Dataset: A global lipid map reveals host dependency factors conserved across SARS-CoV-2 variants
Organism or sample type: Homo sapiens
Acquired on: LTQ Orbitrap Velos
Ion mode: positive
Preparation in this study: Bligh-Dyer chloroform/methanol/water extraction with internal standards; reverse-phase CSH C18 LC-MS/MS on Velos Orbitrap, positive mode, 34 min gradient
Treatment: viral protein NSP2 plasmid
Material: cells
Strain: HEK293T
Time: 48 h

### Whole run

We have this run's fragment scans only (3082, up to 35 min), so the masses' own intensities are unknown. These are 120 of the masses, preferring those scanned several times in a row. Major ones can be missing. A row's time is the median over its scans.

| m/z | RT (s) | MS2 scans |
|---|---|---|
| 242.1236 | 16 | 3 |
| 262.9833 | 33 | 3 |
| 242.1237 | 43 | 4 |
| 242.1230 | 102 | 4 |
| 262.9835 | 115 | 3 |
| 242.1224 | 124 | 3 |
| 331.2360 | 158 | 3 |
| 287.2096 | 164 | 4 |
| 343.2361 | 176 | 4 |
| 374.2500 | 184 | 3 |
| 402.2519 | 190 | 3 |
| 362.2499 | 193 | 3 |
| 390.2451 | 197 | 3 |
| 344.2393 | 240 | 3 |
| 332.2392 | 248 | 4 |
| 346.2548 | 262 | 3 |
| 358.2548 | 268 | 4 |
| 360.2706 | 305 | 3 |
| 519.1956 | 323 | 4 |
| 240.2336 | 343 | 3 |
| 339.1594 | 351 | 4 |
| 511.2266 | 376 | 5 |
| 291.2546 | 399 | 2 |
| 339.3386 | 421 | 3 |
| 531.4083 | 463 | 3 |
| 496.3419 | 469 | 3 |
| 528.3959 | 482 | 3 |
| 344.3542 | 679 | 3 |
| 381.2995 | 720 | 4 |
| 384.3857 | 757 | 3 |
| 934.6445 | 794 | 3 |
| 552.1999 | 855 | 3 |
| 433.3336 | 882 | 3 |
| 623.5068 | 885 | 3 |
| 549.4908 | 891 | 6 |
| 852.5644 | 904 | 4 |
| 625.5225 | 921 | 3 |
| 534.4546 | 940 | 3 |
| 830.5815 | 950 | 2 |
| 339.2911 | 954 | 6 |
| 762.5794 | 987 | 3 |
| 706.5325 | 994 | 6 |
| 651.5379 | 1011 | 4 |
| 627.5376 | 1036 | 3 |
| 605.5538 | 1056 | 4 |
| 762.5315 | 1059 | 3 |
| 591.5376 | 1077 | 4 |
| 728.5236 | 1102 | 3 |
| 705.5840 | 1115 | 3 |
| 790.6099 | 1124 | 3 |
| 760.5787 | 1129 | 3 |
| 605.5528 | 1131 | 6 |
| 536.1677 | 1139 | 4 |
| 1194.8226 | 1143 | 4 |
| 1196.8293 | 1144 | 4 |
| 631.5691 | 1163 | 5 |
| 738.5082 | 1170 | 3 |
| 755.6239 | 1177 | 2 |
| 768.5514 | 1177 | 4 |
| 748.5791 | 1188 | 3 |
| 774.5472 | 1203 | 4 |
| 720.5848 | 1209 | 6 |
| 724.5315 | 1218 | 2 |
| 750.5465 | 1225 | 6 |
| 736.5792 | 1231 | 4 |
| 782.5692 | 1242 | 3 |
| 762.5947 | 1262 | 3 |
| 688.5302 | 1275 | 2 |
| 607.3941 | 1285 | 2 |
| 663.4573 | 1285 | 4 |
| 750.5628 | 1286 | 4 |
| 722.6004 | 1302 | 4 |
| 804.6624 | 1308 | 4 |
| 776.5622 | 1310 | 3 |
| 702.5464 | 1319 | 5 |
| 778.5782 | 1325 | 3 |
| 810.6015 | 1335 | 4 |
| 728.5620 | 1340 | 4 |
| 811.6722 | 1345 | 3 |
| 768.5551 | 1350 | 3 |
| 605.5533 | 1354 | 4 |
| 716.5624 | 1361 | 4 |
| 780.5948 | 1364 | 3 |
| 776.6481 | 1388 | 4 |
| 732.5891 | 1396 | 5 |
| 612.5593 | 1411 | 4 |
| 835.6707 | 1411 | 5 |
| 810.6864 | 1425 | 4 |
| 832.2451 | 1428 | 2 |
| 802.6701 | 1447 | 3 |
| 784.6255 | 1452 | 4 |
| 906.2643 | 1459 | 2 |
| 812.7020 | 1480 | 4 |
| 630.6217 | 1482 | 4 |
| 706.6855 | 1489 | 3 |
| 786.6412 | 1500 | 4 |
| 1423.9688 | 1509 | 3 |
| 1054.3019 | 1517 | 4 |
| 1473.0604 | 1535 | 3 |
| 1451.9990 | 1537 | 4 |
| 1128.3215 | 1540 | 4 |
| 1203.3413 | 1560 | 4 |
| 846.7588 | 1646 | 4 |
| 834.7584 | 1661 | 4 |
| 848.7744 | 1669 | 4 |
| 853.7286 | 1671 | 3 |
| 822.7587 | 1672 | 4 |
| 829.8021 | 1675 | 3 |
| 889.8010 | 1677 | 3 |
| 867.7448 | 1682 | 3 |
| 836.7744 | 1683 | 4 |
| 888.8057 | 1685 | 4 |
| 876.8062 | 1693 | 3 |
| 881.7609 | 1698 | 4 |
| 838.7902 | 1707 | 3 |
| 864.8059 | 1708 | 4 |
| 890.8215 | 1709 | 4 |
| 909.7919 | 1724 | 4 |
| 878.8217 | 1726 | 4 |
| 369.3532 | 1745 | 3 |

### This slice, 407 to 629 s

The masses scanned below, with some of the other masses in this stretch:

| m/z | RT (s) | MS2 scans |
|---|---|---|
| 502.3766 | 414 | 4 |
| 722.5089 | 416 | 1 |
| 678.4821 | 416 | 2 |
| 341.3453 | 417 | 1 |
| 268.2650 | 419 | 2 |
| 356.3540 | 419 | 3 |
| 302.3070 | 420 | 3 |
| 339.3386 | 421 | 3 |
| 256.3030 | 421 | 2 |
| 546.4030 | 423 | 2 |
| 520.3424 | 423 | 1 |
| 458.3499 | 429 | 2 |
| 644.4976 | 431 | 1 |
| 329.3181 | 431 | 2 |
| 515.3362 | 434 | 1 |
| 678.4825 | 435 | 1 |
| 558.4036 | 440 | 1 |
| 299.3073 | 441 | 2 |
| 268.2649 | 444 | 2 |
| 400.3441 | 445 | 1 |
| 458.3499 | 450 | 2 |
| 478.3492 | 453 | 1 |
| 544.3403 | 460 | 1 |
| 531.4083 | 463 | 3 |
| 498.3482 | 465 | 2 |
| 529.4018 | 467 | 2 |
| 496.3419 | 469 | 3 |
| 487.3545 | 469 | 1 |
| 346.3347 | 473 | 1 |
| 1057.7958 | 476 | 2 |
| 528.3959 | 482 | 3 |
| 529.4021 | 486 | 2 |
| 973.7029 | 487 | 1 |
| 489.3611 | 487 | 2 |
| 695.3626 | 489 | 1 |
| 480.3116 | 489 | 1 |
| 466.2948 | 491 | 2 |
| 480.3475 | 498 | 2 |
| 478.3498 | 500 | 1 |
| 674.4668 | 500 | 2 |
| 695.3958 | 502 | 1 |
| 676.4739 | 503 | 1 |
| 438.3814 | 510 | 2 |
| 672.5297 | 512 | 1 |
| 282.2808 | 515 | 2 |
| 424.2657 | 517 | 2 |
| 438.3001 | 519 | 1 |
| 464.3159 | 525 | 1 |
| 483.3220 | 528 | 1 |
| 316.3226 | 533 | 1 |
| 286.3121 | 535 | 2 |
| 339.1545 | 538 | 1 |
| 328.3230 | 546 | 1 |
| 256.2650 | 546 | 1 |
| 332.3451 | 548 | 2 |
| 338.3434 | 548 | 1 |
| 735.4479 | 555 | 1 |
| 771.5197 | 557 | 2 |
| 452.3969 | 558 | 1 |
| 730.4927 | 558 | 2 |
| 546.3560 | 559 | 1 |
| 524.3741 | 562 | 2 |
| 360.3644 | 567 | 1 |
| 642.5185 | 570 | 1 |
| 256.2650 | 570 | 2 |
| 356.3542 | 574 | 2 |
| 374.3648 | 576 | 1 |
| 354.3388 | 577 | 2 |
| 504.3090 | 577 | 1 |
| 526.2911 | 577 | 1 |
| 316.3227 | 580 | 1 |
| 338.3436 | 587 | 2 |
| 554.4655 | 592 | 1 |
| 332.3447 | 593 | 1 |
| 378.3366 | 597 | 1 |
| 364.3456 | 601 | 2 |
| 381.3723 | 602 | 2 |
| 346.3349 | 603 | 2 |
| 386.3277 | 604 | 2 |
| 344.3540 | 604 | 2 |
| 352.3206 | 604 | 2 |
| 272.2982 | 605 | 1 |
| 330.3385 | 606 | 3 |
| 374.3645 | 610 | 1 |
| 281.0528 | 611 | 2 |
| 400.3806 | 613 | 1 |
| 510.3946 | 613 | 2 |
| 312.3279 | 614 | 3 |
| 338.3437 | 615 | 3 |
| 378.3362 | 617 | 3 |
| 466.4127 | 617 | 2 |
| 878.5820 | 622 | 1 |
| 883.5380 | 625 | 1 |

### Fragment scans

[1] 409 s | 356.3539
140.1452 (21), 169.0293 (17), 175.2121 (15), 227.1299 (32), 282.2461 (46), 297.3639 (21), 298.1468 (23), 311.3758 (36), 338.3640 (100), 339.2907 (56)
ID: Tentative composition C22H46NO2+. Much of the strong signal is not assigned to this ion.

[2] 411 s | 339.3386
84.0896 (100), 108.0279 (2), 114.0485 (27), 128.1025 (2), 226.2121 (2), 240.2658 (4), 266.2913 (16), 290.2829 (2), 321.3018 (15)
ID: Ion formula C21H43N2O+; adduct and structure open. This scan alone may not settle the call. Much of the strong signal is not assigned to this ion.

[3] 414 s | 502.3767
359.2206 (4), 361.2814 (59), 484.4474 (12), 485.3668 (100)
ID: Ion formula C27H52NO7+; adduct and structure open. This scan alone may not settle the call.

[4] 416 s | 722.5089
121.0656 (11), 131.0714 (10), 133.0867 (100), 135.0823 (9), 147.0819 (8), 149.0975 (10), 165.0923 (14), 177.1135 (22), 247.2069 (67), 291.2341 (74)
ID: [M+NH4]+ of C37H68O12; a weak lead is CCCCCCCCCc1ccc(OCCOCCOCCOCCOCCOCCOCCOCCOCCOCCOCCO)cc1 or something close to it. Estimated probability 0.52. Likely class: Phenol ethers.
Fragment ions:
  m/z 121.0656 C8H9O+
  m/z 131.0714 C6H11O3+
  m/z 133.0867 C6H13O3+
  m/z 147.0819 C10H11O+
  m/z 149.0975 C10H13O+
  m/z 165.0923 C10H13O2+
  m/z 177.1135 C8H17O4+
  m/z 247.2069 C17H27O+
  m/z 291.2341 C19H31O2+
Possible structures for C37H68O12 [M+NH4]+ (probability):
  CCCCCCCCCc1ccc(OCCOCCOCCOCCOCCOCCOCCOCCOCCOCCOCCO)cc1, p=0.39
  CCCCCCC(C)(C)c1ccc(OCCOCCOCCOCCOCCOCCOCCOCCOCCOCCOCCO)cc1, p=0.05
  CCC(C)CCC(CC)c1ccc(OCCOCCOCCOCCOCCOCCOCCOCCOCCOCCOCCO)cc1, p=0.05
  CCCCCC(C)(CC)c1ccc(OCCOCCOCCOCCOCCOCCOCCOCCOCCOCCOCCO)cc1, p=0.04
  none of these, p=0.47

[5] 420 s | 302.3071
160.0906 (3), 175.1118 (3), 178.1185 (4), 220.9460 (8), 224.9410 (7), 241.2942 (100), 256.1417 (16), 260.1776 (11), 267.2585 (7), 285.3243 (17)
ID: Tentative composition C18H40NO2+. Much of the strong signal is not assigned to this ion.

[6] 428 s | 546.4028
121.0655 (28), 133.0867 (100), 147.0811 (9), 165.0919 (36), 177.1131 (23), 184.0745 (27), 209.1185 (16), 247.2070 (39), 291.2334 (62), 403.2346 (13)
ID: [M+NH4]+ of C29H52O8; a weak lead is CCCCCCCCCc1ccc(OCCOCCOCCOCCOCCOCCOCCO)cc1 or something close to it. Estimated probability 0.51.
Fragment ions:
  m/z 121.0655 C8H9O+
  m/z 147.0811 C10H11O+
  m/z 165.0919 C10H13O2+
  m/z 209.1185 C12H17O3+
  m/z 247.2070 C17H27O+
  m/z 291.2334 C19H31O2+
  m/z 403.2346 C20H35O8+ loss of C9H21N
Possible structures for C29H52O8 [M+NH4]+ (probability):
  CCCCCCCCCc1ccc(OCCOCCOCCOCCOCCOCCOCCO)cc1, p=0.21
  CCCCCCC(C)(C)c1ccc(OCCOCCOCCOCCOCCOCCOCCO)cc1, p=0.17
  none of these, p=0.62

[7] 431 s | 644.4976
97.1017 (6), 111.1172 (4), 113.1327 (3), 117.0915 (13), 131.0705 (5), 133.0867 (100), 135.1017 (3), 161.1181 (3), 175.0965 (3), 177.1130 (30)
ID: [M+NH4]+ of C32H66O11; a weak lead is CCCCCCCCCCCCOCCOCCOCCOCCOCCOCCOCCOCCOCCOCCO or something close to it. Estimated probability 0.69. Likely class: Organooxygen compounds.
Fragment ions:
  m/z 97.1017 C7H13+
  m/z 111.1172 C8H15+
  m/z 117.0915 C6H13O2+
  m/z 131.0705 C6H11O3+
  m/z 133.0867 C6H13O3+
  m/z 177.1130 C8H17O4+

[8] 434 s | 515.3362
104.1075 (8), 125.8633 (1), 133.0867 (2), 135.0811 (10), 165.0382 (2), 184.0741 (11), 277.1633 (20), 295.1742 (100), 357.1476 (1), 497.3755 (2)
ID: Small ions: 135.0811 C9H11O+, 104.1075 C5H14NO+. No formula scored well. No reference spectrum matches.

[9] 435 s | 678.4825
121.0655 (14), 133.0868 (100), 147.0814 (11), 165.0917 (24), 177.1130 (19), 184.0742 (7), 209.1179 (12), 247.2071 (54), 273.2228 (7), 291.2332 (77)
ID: [M+NH4]+ of C35H64O11; a weak lead is CCCCCCCCCc1ccc(OCCOCCOCCOCCOCCOCCOCCOCCOCCOCCO)cc1 or something close to it. Estimated probability 0.52. Likely class: Phenol ethers.
Fragment ions:
  m/z 121.0655 C8H9O+
  m/z 133.0868 C6H13O3+
  m/z 147.0814 C10H11O+
  m/z 165.0917 C10H13O2+
  m/z 177.1130 C8H17O4+
  m/z 209.1179 C12H17O3+
  m/z 247.2071 C17H27O+
  m/z 273.2228 C19H29O+
  m/z 291.2332 C19H31O2+
Possible structures for C35H64O11 [M+NH4]+ (probability):
  CCCCCCCCCc1ccc(OCCOCCOCCOCCOCCOCCOCCOCCOCCOCCO)cc1, p=0.34
  CC(C)CC(C)CC(C)c1ccc(OCCOCCOCCOCCOCCOCCOCCOCCOCCOCCO)cc1, p=0.06
  CCC(C)CCC(CC)c1ccc(OCCOCCOCCOCCOCCOCCOCCOCCOCCOCCO)cc1, p=0.06
  CCCCCCC(C)(C)c1ccc(OCCOCCOCCOCCOCCOCCOCCOCCOCCOCCO)cc1, p=0.04
  CC(C)CCCCCCc1ccc(OCCOCCOCCOCCOCCOCCOCCOCCOCCOCCO)cc1, p=0.03
  none of these, p=0.47

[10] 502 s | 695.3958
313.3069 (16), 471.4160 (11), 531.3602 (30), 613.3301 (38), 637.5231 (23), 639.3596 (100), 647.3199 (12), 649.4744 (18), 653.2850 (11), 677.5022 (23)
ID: Tentative composition C40H51N6O5+. Estimated probability 0.61.
Fragment ions:
  m/z 531.3602 C34H47N2O3+ loss of C6H4N4O2
  m/z 613.3301 C38H41N6O2+
  m/z 639.3596 C38H47N4O5+ loss of C2H4N2

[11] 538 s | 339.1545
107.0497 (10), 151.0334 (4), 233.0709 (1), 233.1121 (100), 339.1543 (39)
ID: Likely formula C20H22N2OS ([M+H]+, ion C20H23N2OS+). Estimated probability 0.99.
Fragment ions:
  m/z 107.0497 C7H7O+
  m/z 233.1121 C13H17N2S+ loss of C7H6O
  m/z 339.1543 C20H23N2OS+ precursor

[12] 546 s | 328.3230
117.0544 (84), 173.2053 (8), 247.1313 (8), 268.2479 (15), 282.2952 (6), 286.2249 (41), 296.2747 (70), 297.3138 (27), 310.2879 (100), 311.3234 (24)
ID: Tentative composition C20H42NO2+. Much of the strong signal is not assigned to this ion.

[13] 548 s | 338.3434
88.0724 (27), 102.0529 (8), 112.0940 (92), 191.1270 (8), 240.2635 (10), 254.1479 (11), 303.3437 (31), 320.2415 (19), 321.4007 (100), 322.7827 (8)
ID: Tentative composition C22H44NO+. This scan alone may not settle the call. Much of the strong signal is not assigned to this ion.

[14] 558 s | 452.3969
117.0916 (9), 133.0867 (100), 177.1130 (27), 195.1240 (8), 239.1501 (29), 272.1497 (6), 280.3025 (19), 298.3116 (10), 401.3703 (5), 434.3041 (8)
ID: [M+NH4]+ of C24H50O6; a weak lead is CCCCCCCCCCCCCCOCCOCCOCCOCCOCCO or something close to it. Estimated probability 0.69. Likely class: Organooxygen compounds.
Fragment ions:
  m/z 117.0916 C6H13O2+
  m/z 195.1240 C8H19O5+
  m/z 239.1501 C10H23O6+

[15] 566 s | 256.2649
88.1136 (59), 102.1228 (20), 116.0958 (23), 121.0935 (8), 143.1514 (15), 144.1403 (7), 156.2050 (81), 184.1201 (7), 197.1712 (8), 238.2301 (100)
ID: Tentative composition C16H34NO+. Much of the strong signal is not assigned to this ion.

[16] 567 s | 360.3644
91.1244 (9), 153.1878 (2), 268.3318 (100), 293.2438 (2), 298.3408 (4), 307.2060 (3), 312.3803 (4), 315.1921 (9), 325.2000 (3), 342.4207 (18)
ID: Ion formula C25H46N+; adduct and structure open. This scan alone may not settle the call. Much of the strong signal is not assigned to this ion.

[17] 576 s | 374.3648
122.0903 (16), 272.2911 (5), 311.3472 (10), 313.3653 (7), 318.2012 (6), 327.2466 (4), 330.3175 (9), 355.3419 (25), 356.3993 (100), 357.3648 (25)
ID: Tentative composition C22H48NO3+. This ion alone may not settle the call. Much of the strong signal is not assigned to this ion.

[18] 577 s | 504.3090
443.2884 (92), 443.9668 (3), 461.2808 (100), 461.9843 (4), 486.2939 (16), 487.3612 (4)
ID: Tentative composition C23H48NNaO7P+. This scan alone may not settle the call.

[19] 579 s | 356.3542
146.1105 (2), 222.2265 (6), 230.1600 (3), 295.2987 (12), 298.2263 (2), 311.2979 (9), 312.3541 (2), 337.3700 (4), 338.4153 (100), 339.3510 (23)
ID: Ion formula C22H46NO2+; adduct and structure open.

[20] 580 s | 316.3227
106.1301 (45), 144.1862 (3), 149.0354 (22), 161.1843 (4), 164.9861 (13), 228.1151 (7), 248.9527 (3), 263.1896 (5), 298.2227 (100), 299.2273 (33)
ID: Tentative composition C19H42NO2+. Much of the strong signal is not assigned to this ion.

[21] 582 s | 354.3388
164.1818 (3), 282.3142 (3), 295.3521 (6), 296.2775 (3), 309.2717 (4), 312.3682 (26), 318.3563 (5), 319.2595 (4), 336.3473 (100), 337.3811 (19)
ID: Tentative composition C22H44NO2+. Much of the strong signal is not assigned to this ion.

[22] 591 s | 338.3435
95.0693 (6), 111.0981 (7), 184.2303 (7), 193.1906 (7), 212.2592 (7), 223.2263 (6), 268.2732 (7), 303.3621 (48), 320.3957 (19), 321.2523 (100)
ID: Tentative composition C22H44NO+. This scan alone may not settle the call. Much of the strong signal is not assigned to this ion.

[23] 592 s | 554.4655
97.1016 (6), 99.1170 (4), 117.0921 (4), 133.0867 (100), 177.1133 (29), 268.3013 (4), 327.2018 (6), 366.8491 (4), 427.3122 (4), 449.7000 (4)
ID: Likely formula C29H60O8 ([M+NH4]+, ion C29H64NO8+). Estimated probability 0.93. Likely class: Organooxygen compounds.
Fragment ions:
  m/z 97.1016 C7H13+
  m/z 99.1170 C7H15+
  m/z 117.0921 C6H13O2+
  m/z 268.3013 C18H38N+

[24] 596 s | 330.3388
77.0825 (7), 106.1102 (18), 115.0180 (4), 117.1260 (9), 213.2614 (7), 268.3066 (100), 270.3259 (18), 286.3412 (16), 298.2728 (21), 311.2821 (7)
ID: Ion formula C20H44NO2+; adduct and structure open. This scan alone may not settle the call. Much of the strong signal is not assigned to this ion.

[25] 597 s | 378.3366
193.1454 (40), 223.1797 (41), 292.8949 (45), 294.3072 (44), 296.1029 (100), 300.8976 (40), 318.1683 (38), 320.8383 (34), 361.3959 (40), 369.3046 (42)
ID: Ion formula C22H45NNaO2+; adduct and structure open. This ion alone may not settle the call. Much of the strong signal is not assigned to this ion.

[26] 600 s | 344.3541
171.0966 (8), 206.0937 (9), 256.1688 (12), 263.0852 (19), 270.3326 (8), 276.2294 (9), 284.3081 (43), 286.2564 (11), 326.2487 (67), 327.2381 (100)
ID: Tentative composition C21H46NO2+. Much of the strong signal is not assigned to this ion.

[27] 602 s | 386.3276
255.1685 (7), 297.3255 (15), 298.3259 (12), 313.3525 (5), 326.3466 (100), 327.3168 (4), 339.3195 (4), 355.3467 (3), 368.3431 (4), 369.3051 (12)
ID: Tentative composition C22H44NO4+. This scan alone may not settle the call. Much of the strong signal is not assigned to this ion.

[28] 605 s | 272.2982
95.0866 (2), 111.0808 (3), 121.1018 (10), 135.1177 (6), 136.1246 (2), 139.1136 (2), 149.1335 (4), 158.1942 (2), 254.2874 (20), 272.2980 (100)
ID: Precursor loses H2O to 254.2874. No formula scored well. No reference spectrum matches.

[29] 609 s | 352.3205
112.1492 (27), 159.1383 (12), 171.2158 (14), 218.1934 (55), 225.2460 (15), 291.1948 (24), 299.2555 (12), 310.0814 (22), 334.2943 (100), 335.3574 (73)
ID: Ion formula C20H43NNaO2+; adduct and structure open. This ion alone may not settle the call. Much of the strong signal is not assigned to this ion.

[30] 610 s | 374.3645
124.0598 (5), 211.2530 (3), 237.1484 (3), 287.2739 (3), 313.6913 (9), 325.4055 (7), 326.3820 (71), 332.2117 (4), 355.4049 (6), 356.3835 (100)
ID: Tentative composition C22H48NO3+. This ion alone may not settle the call. Much of the strong signal is not assigned to this ion.

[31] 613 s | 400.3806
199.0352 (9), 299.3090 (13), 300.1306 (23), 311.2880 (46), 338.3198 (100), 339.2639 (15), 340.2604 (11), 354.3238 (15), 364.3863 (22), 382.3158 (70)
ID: Tentative composition C24H50NO3+. Much of the strong signal is not assigned to this ion.

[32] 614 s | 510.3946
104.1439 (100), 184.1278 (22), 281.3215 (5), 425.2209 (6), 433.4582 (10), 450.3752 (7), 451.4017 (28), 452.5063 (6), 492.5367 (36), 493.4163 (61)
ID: Tentative composition C26H57NO6P+. Much of the strong signal is not assigned to this ion.

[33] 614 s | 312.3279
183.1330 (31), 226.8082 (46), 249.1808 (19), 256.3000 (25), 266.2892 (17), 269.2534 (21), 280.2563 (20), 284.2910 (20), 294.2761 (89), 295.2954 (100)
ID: Tentative composition C20H42NO+. Much of the strong signal is not assigned to this ion.

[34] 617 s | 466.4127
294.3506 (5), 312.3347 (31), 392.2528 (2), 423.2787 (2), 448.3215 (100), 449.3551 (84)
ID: Ion formula C25H56NO6+; adduct and structure open. This scan alone may not settle the call. Much of the strong signal is not assigned to this ion.

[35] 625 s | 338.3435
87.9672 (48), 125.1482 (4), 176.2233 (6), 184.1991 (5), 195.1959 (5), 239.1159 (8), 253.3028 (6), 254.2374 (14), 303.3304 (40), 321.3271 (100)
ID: Tentative composition C22H44NO+. This scan alone may not settle the call. Much of the strong signal is not assigned to this ion.

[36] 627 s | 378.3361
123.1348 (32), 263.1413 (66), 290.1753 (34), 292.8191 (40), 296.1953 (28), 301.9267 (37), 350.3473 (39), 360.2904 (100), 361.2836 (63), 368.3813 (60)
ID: Ion formula C22H45NNaO2+; adduct and structure open. This ion alone may not settle the call. Much of the strong signal is not assigned to this ion.

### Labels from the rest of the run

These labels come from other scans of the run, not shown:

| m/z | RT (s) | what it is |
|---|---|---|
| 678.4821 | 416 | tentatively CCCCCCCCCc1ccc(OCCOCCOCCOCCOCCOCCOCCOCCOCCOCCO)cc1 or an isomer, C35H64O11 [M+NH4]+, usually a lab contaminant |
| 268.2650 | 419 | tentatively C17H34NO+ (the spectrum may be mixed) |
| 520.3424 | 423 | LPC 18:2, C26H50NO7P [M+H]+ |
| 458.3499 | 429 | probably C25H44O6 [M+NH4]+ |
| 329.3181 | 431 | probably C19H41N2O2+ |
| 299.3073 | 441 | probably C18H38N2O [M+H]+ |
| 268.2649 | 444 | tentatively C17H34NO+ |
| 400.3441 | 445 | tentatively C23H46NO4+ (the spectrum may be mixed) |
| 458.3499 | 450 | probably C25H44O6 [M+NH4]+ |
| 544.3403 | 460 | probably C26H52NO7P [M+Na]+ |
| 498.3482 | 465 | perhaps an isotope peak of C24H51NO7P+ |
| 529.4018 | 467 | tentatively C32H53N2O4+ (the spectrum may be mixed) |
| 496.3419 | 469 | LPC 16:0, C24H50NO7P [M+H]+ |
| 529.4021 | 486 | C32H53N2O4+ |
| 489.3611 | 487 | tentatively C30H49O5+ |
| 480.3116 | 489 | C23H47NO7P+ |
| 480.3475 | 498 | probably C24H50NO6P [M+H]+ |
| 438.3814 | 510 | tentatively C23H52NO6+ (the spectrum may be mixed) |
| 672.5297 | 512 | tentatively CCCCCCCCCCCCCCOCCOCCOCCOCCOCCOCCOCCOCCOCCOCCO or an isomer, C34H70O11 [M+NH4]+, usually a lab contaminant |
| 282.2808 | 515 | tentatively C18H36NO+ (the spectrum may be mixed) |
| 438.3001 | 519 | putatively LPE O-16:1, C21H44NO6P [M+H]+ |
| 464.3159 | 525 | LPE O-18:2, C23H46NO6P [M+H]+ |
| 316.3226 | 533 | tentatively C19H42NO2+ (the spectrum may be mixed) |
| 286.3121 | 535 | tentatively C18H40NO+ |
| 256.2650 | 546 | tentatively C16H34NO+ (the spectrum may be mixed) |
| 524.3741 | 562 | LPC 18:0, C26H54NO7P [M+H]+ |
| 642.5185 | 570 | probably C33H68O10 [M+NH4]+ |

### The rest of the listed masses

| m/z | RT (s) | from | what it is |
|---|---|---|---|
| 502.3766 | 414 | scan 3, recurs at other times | probably C27H52NO7+ (perhaps background, or a peak's tail) |
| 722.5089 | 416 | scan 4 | tentatively CCCCCCCCCc1ccc(OCCOCCOCCOCCOCCOCCOCCOCCOCCOCCOCCO)cc1 or an isomer, C37H68O12 [M+NH4]+, usually a lab contaminant |
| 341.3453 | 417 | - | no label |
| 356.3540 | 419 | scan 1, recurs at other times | tentatively C22H46NO2+ (the spectrum may be mixed) (perhaps background, or a peak's tail) |
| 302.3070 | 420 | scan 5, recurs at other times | tentatively C18H40NO2+ (the spectrum may be mixed) (perhaps background, or a peak's tail) |
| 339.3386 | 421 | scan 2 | probably C21H43N2O+ (the spectrum may be mixed) |
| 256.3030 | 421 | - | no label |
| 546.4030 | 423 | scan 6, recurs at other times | tentatively CCCCCCCCCc1ccc(OCCOCCOCCOCCOCCOCCOCCO)cc1 or an isomer, C29H52O8 [M+NH4]+, usually a lab contaminant (perhaps background, or a peak's tail) |
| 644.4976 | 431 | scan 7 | tentatively CCCCCCCCCCCCOCCOCCOCCOCCOCCOCCOCCOCCOCCOCCO or an isomer, C32H66O11 [M+NH4]+, usually a lab contaminant |
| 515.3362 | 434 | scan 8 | no label |
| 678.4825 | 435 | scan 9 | tentatively CCCCCCCCCc1ccc(OCCOCCOCCOCCOCCOCCOCCOCCOCCOCCO)cc1 or an isomer, C35H64O11 [M+NH4]+, usually a lab contaminant |
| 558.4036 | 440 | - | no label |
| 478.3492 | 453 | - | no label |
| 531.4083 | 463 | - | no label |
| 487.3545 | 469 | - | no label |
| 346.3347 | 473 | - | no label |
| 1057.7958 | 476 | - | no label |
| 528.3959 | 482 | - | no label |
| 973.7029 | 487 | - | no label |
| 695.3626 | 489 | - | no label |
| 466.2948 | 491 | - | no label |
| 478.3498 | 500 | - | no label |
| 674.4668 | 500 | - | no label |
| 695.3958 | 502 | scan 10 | tentatively C40H51N6O5+ |
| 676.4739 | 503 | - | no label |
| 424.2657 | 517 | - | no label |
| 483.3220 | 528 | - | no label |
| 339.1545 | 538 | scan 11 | probably C20H22N2OS [M+H]+ |
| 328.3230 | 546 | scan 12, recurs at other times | tentatively C20H42NO2+ (the spectrum may be mixed) (perhaps background, or a peak's tail) |
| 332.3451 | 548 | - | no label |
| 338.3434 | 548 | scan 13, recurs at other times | tentatively C22H44NO+ (the spectrum may be mixed) (perhaps background, or a peak's tail) |
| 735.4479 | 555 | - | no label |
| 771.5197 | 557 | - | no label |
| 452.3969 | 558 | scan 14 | tentatively CCCCCCCCCCCCCCOCCOCCOCCOCCOCCO or an isomer, C24H50O6 [M+NH4]+, usually a lab contaminant |
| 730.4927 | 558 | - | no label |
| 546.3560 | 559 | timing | probably [M+Na]+ of the molecule that gives 524.3741 (LPC 18:0) |
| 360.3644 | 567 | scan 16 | probably C25H46N+ (the spectrum may be mixed) |
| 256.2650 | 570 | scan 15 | tentatively C16H34NO+ (the spectrum may be mixed) |
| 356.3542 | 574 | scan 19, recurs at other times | probably C22H46NO2+ (perhaps background, or a peak's tail) |
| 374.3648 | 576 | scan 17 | tentatively C22H48NO3+ (the spectrum may be mixed) |
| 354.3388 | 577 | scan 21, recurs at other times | tentatively C22H44NO2+ (the spectrum may be mixed) (perhaps background, or a peak's tail) |
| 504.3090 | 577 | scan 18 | tentatively C23H48NNaO7P+ |
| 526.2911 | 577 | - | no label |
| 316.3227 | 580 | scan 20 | tentatively C19H42NO2+ (the spectrum may be mixed) |
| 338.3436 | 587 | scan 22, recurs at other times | tentatively C22H44NO+ (the spectrum may be mixed) (perhaps background, or a peak's tail) |
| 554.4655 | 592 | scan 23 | probably C29H60O8 [M+NH4]+ |
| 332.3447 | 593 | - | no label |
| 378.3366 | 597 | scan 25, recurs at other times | probably C22H45NNaO2+ (the spectrum may be mixed) (perhaps background, or a peak's tail) |
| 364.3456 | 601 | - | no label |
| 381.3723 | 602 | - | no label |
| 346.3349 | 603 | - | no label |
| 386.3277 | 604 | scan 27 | tentatively C22H44NO4+ (the spectrum may be mixed) |
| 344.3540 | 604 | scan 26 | tentatively C21H46NO2+ (the spectrum may be mixed) |
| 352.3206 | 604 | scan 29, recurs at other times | probably C20H43NNaO2+ (the spectrum may be mixed) (perhaps background, or a peak's tail) |
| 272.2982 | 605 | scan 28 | no label |
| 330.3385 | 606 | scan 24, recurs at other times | probably C20H44NO2+ (the spectrum may be mixed) (perhaps background, or a peak's tail) |
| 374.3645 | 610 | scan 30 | tentatively C22H48NO3+ (the spectrum may be mixed) |
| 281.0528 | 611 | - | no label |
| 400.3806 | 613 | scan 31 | tentatively C24H50NO3+ (the spectrum may be mixed) |
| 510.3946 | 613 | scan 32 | tentatively C26H57NO6P+ (the spectrum may be mixed) |
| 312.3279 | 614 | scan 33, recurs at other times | tentatively C20H42NO+ (the spectrum may be mixed) (perhaps background, or a peak's tail) |
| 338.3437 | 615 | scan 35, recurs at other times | tentatively C22H44NO+ (the spectrum may be mixed) (perhaps background, or a peak's tail) |
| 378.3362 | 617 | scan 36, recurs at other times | probably C22H45NNaO2+ (the spectrum may be mixed) (perhaps background, or a peak's tail) |
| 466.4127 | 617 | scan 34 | probably C25H56NO6+ (the spectrum may be mixed) |
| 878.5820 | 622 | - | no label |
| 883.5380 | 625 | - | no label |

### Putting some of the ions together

- At 562 s, 2 masses probably come from one molecule, LPC 18:0 (C26H54NO7P): 524.3741 [M+H]+ and 546.3560 [M+Na]+.